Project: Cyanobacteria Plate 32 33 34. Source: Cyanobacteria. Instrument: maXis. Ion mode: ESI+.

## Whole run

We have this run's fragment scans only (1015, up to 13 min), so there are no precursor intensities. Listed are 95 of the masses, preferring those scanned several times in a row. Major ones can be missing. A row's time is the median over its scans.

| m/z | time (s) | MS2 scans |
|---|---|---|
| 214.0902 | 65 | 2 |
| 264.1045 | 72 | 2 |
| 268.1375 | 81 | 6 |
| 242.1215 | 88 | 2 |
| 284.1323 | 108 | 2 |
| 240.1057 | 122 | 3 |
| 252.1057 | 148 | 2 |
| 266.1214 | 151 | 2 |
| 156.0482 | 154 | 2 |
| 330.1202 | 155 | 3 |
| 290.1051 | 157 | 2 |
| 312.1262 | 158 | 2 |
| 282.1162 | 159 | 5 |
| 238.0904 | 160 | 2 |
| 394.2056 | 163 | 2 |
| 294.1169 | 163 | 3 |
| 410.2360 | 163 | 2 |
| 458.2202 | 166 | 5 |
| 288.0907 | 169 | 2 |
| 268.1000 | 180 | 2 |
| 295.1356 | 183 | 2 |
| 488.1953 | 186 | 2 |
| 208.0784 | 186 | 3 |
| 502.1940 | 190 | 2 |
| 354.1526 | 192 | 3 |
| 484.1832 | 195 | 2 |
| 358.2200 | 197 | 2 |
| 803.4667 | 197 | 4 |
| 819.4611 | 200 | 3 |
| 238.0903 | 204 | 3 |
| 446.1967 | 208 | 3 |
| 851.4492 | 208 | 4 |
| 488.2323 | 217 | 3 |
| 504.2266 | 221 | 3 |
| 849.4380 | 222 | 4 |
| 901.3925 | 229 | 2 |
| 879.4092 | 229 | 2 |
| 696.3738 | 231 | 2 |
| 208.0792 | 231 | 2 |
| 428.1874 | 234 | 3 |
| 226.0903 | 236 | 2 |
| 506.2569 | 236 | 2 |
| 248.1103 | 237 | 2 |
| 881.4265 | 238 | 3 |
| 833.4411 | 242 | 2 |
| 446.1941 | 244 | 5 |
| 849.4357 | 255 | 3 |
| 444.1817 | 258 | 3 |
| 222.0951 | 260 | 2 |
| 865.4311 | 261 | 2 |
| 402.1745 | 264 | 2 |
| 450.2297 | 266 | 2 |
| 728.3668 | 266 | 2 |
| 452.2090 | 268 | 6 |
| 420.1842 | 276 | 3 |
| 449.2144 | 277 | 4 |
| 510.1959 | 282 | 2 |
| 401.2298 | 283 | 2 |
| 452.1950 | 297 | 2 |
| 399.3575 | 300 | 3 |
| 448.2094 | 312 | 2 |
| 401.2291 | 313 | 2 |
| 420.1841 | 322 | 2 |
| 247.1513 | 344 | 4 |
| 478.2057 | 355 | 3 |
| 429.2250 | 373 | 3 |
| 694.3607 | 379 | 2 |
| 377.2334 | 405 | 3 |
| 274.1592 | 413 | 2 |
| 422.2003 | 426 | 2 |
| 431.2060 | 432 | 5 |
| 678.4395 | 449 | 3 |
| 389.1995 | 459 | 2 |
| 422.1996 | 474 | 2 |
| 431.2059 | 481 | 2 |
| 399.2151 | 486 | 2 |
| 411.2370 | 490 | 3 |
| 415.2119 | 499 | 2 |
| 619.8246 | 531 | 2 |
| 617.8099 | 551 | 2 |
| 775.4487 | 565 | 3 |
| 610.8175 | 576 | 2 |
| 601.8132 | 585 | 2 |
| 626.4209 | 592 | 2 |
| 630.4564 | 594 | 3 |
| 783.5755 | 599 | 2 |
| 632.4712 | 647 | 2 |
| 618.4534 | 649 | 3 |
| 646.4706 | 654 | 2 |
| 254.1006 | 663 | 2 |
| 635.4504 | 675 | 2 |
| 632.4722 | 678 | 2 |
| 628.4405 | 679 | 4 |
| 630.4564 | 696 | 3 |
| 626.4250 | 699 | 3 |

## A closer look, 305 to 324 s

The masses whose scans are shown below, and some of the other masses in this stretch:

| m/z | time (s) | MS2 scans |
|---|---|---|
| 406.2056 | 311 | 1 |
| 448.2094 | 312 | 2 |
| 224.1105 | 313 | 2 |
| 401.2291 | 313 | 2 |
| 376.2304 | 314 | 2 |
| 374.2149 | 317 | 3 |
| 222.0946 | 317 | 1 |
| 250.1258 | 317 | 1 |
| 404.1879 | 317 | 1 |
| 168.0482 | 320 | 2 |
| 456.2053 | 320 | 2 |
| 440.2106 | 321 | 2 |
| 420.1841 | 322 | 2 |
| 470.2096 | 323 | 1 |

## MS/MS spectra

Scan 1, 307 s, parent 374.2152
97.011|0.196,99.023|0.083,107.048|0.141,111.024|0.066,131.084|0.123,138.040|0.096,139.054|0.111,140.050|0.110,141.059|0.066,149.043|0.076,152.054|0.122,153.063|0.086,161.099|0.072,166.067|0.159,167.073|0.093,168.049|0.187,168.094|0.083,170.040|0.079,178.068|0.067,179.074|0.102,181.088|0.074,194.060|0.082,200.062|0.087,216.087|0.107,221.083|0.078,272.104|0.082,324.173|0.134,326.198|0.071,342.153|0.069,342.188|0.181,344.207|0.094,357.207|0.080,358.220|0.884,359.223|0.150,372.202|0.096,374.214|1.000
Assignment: Tentative composition C22H32NO2S+. May be an in-source fragment.

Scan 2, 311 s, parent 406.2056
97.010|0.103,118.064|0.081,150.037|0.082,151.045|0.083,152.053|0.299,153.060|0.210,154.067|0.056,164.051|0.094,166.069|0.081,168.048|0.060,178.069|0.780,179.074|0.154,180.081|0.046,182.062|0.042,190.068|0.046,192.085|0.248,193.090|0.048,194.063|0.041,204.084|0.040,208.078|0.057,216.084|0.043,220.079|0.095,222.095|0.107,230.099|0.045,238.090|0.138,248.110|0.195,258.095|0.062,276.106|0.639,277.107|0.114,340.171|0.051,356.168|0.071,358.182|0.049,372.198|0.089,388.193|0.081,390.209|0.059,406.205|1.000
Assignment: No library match. Formula candidates: C22H32NO4S+ 0.83. If right, neutral C22H31NO4S, [M+H]+. Assuming C22H32NO4S+: peaks explained: 388.193 C22H30NO3S+, 358.182 C21H28NO2S+, 356.168 C21H26NO2S+, 276.106 C15H18NO2S+, 258.095 C15H16NOS+, 248.110 C14H18NOS+, 238.090 C12H16NO2S+, 230.099 C14H16NS+, 222.095 C12H16NOS+, 220.079 C12H14NOS+, 216.084 C13H14NS+, 204.084 C12H14NS+, 194.063 C10H12NOS+, 192.085 C11H14NS+, 190.068 C11H12NS+, 182.062 C9H12NOS+, 150.037 C8H8NS+, 118.064 C8H8N+, 97.010 C5H5S+. Neutral losses: H2O to 388.193.

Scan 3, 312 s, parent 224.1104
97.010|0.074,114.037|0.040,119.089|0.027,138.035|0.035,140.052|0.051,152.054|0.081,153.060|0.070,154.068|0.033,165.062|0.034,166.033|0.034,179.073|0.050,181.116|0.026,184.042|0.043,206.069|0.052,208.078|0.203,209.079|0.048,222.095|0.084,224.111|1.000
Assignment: Tentative composition C12H18NOS+. Estimated probability 0.58.
Peak assignments: 97.010 C5H5S+; 114.037 C5H8NS+; 119.089 C6H15S+
Candidates for C12H17NOS [M+H]+, with the chance of each: Tiletamine, CCNC1(c2cccs2)CCCCC1=O: 30%; none of these: 70%

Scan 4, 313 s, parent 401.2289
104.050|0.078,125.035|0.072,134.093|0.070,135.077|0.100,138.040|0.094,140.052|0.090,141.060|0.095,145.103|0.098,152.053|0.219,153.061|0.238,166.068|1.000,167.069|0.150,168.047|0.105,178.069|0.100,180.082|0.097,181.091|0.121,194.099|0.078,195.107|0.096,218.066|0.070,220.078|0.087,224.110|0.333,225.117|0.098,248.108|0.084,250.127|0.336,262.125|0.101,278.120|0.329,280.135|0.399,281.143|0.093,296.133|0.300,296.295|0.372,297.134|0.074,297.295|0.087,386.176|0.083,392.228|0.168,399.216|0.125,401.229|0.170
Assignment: Tentative composition C22H34NaO5+. This scan alone may not settle the call. Some main peaks are unassigned, so the spectrum may be mixed.

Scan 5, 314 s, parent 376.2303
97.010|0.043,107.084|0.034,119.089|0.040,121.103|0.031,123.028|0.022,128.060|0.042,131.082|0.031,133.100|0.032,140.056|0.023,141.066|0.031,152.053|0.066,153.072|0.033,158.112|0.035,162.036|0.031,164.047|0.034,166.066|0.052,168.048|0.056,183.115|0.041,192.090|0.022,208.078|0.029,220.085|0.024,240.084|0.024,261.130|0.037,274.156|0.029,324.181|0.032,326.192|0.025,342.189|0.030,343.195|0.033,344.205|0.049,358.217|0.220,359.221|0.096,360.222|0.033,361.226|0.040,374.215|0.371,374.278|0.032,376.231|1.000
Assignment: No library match. Formula candidates: C22H34NO2S+ 0.32. Neutral losses: H2O to 358.217, CH4O to 344.205. Small ions: 133.100 C10H13+.

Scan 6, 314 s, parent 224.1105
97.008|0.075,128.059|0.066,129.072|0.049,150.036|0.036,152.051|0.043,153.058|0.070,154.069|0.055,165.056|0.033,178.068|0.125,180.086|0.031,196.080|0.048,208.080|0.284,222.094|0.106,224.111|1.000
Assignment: C12H18NOS+; most likely C12H17NOS as [M+H]+. No structure assigned. Estimated probability 0.71.
Peak assignments: 129.072 C7H13S+ (C5H5NO lost); 196.080 C10H14NOS+ (C2H4 lost)
Candidates for C12H17NOS [M+H]+, with the chance of each: Tiletamine, CCNC1(c2cccs2)CCCCC1=O: 30%; none of these: 70%

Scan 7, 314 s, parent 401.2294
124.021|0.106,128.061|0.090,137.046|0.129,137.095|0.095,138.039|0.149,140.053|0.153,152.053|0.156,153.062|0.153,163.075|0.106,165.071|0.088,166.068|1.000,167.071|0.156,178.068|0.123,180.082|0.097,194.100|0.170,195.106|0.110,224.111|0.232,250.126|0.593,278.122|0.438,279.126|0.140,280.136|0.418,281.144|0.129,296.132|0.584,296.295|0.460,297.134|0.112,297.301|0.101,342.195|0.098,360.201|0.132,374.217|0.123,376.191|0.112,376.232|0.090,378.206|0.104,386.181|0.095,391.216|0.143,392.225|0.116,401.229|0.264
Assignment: Tentative composition C22H34NaO5+. This scan alone may not settle the call. Some main peaks are unassigned, so the spectrum may be mixed.

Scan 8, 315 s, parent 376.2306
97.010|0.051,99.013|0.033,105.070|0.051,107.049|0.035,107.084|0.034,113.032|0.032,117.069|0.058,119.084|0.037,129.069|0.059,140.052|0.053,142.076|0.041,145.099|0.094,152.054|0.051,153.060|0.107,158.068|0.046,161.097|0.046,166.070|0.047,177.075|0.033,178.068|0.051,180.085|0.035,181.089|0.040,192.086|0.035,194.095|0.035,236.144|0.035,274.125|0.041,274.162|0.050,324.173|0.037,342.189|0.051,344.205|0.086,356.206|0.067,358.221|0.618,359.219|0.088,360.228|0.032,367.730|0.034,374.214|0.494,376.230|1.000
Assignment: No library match. Formula candidates: C22H34NO2S+ 0.40. Neutral losses: H2O to 358.221, CH4O to 344.205. Small ions: 129.069 C10H9+, 105.070 C8H9+.

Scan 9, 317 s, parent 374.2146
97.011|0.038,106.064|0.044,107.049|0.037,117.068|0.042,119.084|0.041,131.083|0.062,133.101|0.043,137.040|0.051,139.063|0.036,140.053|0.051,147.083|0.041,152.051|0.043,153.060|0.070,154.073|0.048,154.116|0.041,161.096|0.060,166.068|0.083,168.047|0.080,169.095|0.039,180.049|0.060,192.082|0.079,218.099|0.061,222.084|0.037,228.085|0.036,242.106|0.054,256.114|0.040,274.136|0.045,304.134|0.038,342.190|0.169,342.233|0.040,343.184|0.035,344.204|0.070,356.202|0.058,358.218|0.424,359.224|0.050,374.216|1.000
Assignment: Tentative composition C22H32NO2S+. Another ion of the same compound would help confirm this.

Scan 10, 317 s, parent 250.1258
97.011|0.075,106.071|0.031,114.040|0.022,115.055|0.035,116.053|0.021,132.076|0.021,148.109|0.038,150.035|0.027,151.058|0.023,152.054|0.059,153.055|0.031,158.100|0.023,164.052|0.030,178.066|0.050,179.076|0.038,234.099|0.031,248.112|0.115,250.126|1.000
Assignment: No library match. Formula candidates: C14H20NOS+ 0.59. If right, neutral C14H19NOS, [M+H]+. Assuming C14H20NOS+: assigned product ions: 158.100 C8H16NS+, 151.058 C9H11S+, 116.053 C5H10NS+, 115.055 C9H7+, 97.011 C5H5S+.

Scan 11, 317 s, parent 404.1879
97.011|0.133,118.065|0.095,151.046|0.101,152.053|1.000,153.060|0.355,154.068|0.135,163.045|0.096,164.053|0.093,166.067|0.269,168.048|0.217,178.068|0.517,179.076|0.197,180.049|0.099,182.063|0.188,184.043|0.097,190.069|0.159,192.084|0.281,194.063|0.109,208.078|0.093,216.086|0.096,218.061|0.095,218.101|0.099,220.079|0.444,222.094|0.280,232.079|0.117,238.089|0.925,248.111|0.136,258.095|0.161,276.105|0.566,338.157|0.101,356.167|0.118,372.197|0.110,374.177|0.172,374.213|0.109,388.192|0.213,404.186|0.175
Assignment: Tentative composition C22H30NO4S+. Estimated probability 0.52.
Peak assignments: 97.011 C5H5S+; 118.065 C8H8N+; 151.046 C8H9NS+•; 164.053 C9H10NS+; 179.076 C10H13NS+•; 180.049 C9H10NOS+; 182.063 C9H12NOS+; 184.043 C8H10NO2S+; 190.069 C11H12NS+; 192.084 C11H14NS+; 194.063 C10H12NOS+; 218.061 C15H8NO+; 220.079 C12H14NOS+; 222.094 C12H16NOS+; 232.079 C13H14NOS+; 238.089 C12H16NO2S+; 248.111 C14H18NOS+; 258.095 C15H16NOS+; 276.105 C15H18NO2S+; 338.157 C21H24NOS+; 356.167 C21H26NO2S+ (CH4O2 lost); 374.177 C21H28NO3S+ (CH2O lost); 404.186 precursor

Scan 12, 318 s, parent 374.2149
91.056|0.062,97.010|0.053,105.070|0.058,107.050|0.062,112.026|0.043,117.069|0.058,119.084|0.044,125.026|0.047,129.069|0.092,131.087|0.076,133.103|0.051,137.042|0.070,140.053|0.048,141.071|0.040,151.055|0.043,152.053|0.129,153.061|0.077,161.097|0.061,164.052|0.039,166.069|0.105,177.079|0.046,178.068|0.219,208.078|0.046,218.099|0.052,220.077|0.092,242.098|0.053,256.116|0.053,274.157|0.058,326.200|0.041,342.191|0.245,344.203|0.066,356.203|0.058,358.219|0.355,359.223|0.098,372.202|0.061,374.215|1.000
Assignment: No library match. No confident formula. Neutral losses: H2O to 356.203, CH2O to 344.203. Small ions: 117.069 C9H9+, 107.050 C7H7O+, 105.070 C8H9+.

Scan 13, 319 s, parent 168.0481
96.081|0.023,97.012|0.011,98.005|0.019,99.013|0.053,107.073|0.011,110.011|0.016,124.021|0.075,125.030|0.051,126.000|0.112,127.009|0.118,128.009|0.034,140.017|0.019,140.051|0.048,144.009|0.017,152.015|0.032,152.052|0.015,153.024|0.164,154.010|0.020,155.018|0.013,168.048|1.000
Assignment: Ion formula C8H10NOS+; adduct and structure open. Estimated probability 1.00.
Peak assignments: 96.081 C6H10N+ (C2OS lost); 124.021 C6H6NS+ (C2H4O lost); 125.030 C6H7NS+•; 126.000 C5H4NOS+ (C3H6 lost); 127.009 C5H5NOS+•; 140.017 C6H6NOS+ (C2H4 lost); 153.024 C7H7NOS+•

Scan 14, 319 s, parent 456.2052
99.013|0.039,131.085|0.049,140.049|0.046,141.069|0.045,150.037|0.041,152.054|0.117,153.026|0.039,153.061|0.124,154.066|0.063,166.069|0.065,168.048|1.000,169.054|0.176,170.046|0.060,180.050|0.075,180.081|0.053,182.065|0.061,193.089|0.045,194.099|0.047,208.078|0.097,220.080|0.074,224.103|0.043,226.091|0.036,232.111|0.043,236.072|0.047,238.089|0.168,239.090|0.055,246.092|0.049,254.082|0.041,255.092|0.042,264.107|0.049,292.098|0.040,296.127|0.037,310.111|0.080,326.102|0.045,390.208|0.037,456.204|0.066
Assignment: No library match. Formula candidates: C22H34NO7S+ 0.50.

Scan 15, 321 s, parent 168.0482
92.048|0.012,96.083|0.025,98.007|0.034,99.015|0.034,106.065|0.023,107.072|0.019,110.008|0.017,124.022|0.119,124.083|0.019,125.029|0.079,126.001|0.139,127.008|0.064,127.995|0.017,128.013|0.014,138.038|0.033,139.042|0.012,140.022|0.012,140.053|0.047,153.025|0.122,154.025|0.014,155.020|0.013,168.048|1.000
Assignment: Ion formula C8H10NOS+; adduct and structure open. Estimated probability 1.00.
Peak assignments: 98.007 C4H4NS+ (C4H6O lost); 106.065 C7H8N+ (CH2OS lost); 107.072 C7H9N+•; 124.022 C6H6NS+ (C2H4O lost); 125.029 C6H7NS+•; 126.001 C5H4NOS+ (C3H6 lost); 127.008 C5H5NOS+•; 153.025 C7H7NOS+•

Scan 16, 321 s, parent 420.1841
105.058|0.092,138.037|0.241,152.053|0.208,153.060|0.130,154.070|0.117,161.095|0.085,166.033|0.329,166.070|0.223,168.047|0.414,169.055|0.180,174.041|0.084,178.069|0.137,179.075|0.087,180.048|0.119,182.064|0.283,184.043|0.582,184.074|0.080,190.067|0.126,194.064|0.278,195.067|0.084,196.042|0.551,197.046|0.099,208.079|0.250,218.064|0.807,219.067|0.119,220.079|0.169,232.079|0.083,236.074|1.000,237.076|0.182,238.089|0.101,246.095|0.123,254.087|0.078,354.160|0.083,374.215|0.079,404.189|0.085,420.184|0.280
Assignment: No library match. Formula candidates: C22H30NO5S+ 0.51. Assuming C22H30NO5S+: peaks explained: 246.095 C14H16NOS+, 238.089 C12H16NO2S+, 236.074 C12H14NO2S+, 232.079 C13H14NOS+, 220.079 C12H14NOS+, 218.064 C12H12NOS+, 196.042 C9H10NO2S+, 194.064 C10H12NOS+, 190.067 C11H12NS+, 184.043 C8H10NO2S+, 182.064 C9H12NOS+, 180.048 C9H10NOS+, 174.041 C6H8NO5+, 161.095 C11H13O+.

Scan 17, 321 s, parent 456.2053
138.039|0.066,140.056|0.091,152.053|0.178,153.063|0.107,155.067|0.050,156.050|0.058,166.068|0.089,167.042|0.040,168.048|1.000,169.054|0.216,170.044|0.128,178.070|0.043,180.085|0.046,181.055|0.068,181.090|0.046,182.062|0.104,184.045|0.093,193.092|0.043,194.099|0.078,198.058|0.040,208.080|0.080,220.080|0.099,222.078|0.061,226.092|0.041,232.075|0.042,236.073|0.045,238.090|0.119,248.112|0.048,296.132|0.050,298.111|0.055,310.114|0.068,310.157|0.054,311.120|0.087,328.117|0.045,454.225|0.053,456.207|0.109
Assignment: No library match. Formula candidates: C22H34NO7S+ 0.46.

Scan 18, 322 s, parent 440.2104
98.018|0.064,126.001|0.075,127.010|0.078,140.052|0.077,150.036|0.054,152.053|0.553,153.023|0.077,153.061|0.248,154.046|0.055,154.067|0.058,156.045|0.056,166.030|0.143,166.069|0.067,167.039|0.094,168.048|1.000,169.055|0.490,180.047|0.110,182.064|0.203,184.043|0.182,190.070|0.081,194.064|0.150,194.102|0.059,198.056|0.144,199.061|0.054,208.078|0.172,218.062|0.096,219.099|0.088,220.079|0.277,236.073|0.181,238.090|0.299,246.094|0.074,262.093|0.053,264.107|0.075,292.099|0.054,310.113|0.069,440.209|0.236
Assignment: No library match. Formula candidates: C22H34NO6S+ 0.40.

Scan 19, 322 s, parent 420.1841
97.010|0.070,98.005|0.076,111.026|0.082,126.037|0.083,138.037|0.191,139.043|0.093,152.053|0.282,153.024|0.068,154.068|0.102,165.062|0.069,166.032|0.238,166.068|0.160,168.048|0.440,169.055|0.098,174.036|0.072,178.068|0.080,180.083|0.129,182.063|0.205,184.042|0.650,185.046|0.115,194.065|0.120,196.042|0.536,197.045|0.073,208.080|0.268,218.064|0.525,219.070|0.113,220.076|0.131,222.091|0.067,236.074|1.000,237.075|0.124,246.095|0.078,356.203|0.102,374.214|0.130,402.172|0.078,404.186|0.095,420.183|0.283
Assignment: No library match. Formula candidates: C22H30NO5S+ 0.76. If right, neutral C22H29NO5S, [M+H]+. Assuming C22H30NO5S+: peaks explained: 402.172 C22H28NO4S+, 246.095 C14H16NOS+, 236.074 C12H14NO2S+, 222.091 C15H12NO+, 220.076 C15H10NO+, 218.064 C12H12NOS+, 196.042 C9H10NO2S+, 184.042 C8H10NO2S+, 182.063 C9H12NOS+, 174.036 C10H8NS+, 166.032 C8H8NOS+, 126.037 C6H8NS+, 111.026 C6H7S+, 98.005 C4H4NS+, 97.010 C5H5S+.

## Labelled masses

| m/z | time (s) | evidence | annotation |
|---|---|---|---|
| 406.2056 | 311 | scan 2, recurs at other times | unassigned (perhaps background, or a peak's tail) |
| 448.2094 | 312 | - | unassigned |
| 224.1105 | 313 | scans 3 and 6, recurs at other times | probably C12H17NOS [M+H]+ (perhaps background, or a peak's tail) |
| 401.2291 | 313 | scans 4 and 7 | tentatively C22H34NaO5+ (the spectrum may be mixed) |
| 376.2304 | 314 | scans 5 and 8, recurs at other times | unassigned (perhaps background, or a peak's tail) |
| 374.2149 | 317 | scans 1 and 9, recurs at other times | tentatively C22H32NO2S+ (perhaps background, or a peak's tail) |
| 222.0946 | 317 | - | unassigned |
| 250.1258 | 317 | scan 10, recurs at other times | unassigned (perhaps background, or a peak's tail) |
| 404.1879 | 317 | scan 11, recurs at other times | tentatively C22H30NO4S+ (perhaps background, or a peak's tail) |
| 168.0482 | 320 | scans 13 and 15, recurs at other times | C8H10NOS+ (perhaps background, or a peak's tail) |
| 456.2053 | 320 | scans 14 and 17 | unassigned |
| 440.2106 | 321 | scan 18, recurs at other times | unassigned (perhaps background, or a peak's tail) |
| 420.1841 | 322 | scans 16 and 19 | unassigned |
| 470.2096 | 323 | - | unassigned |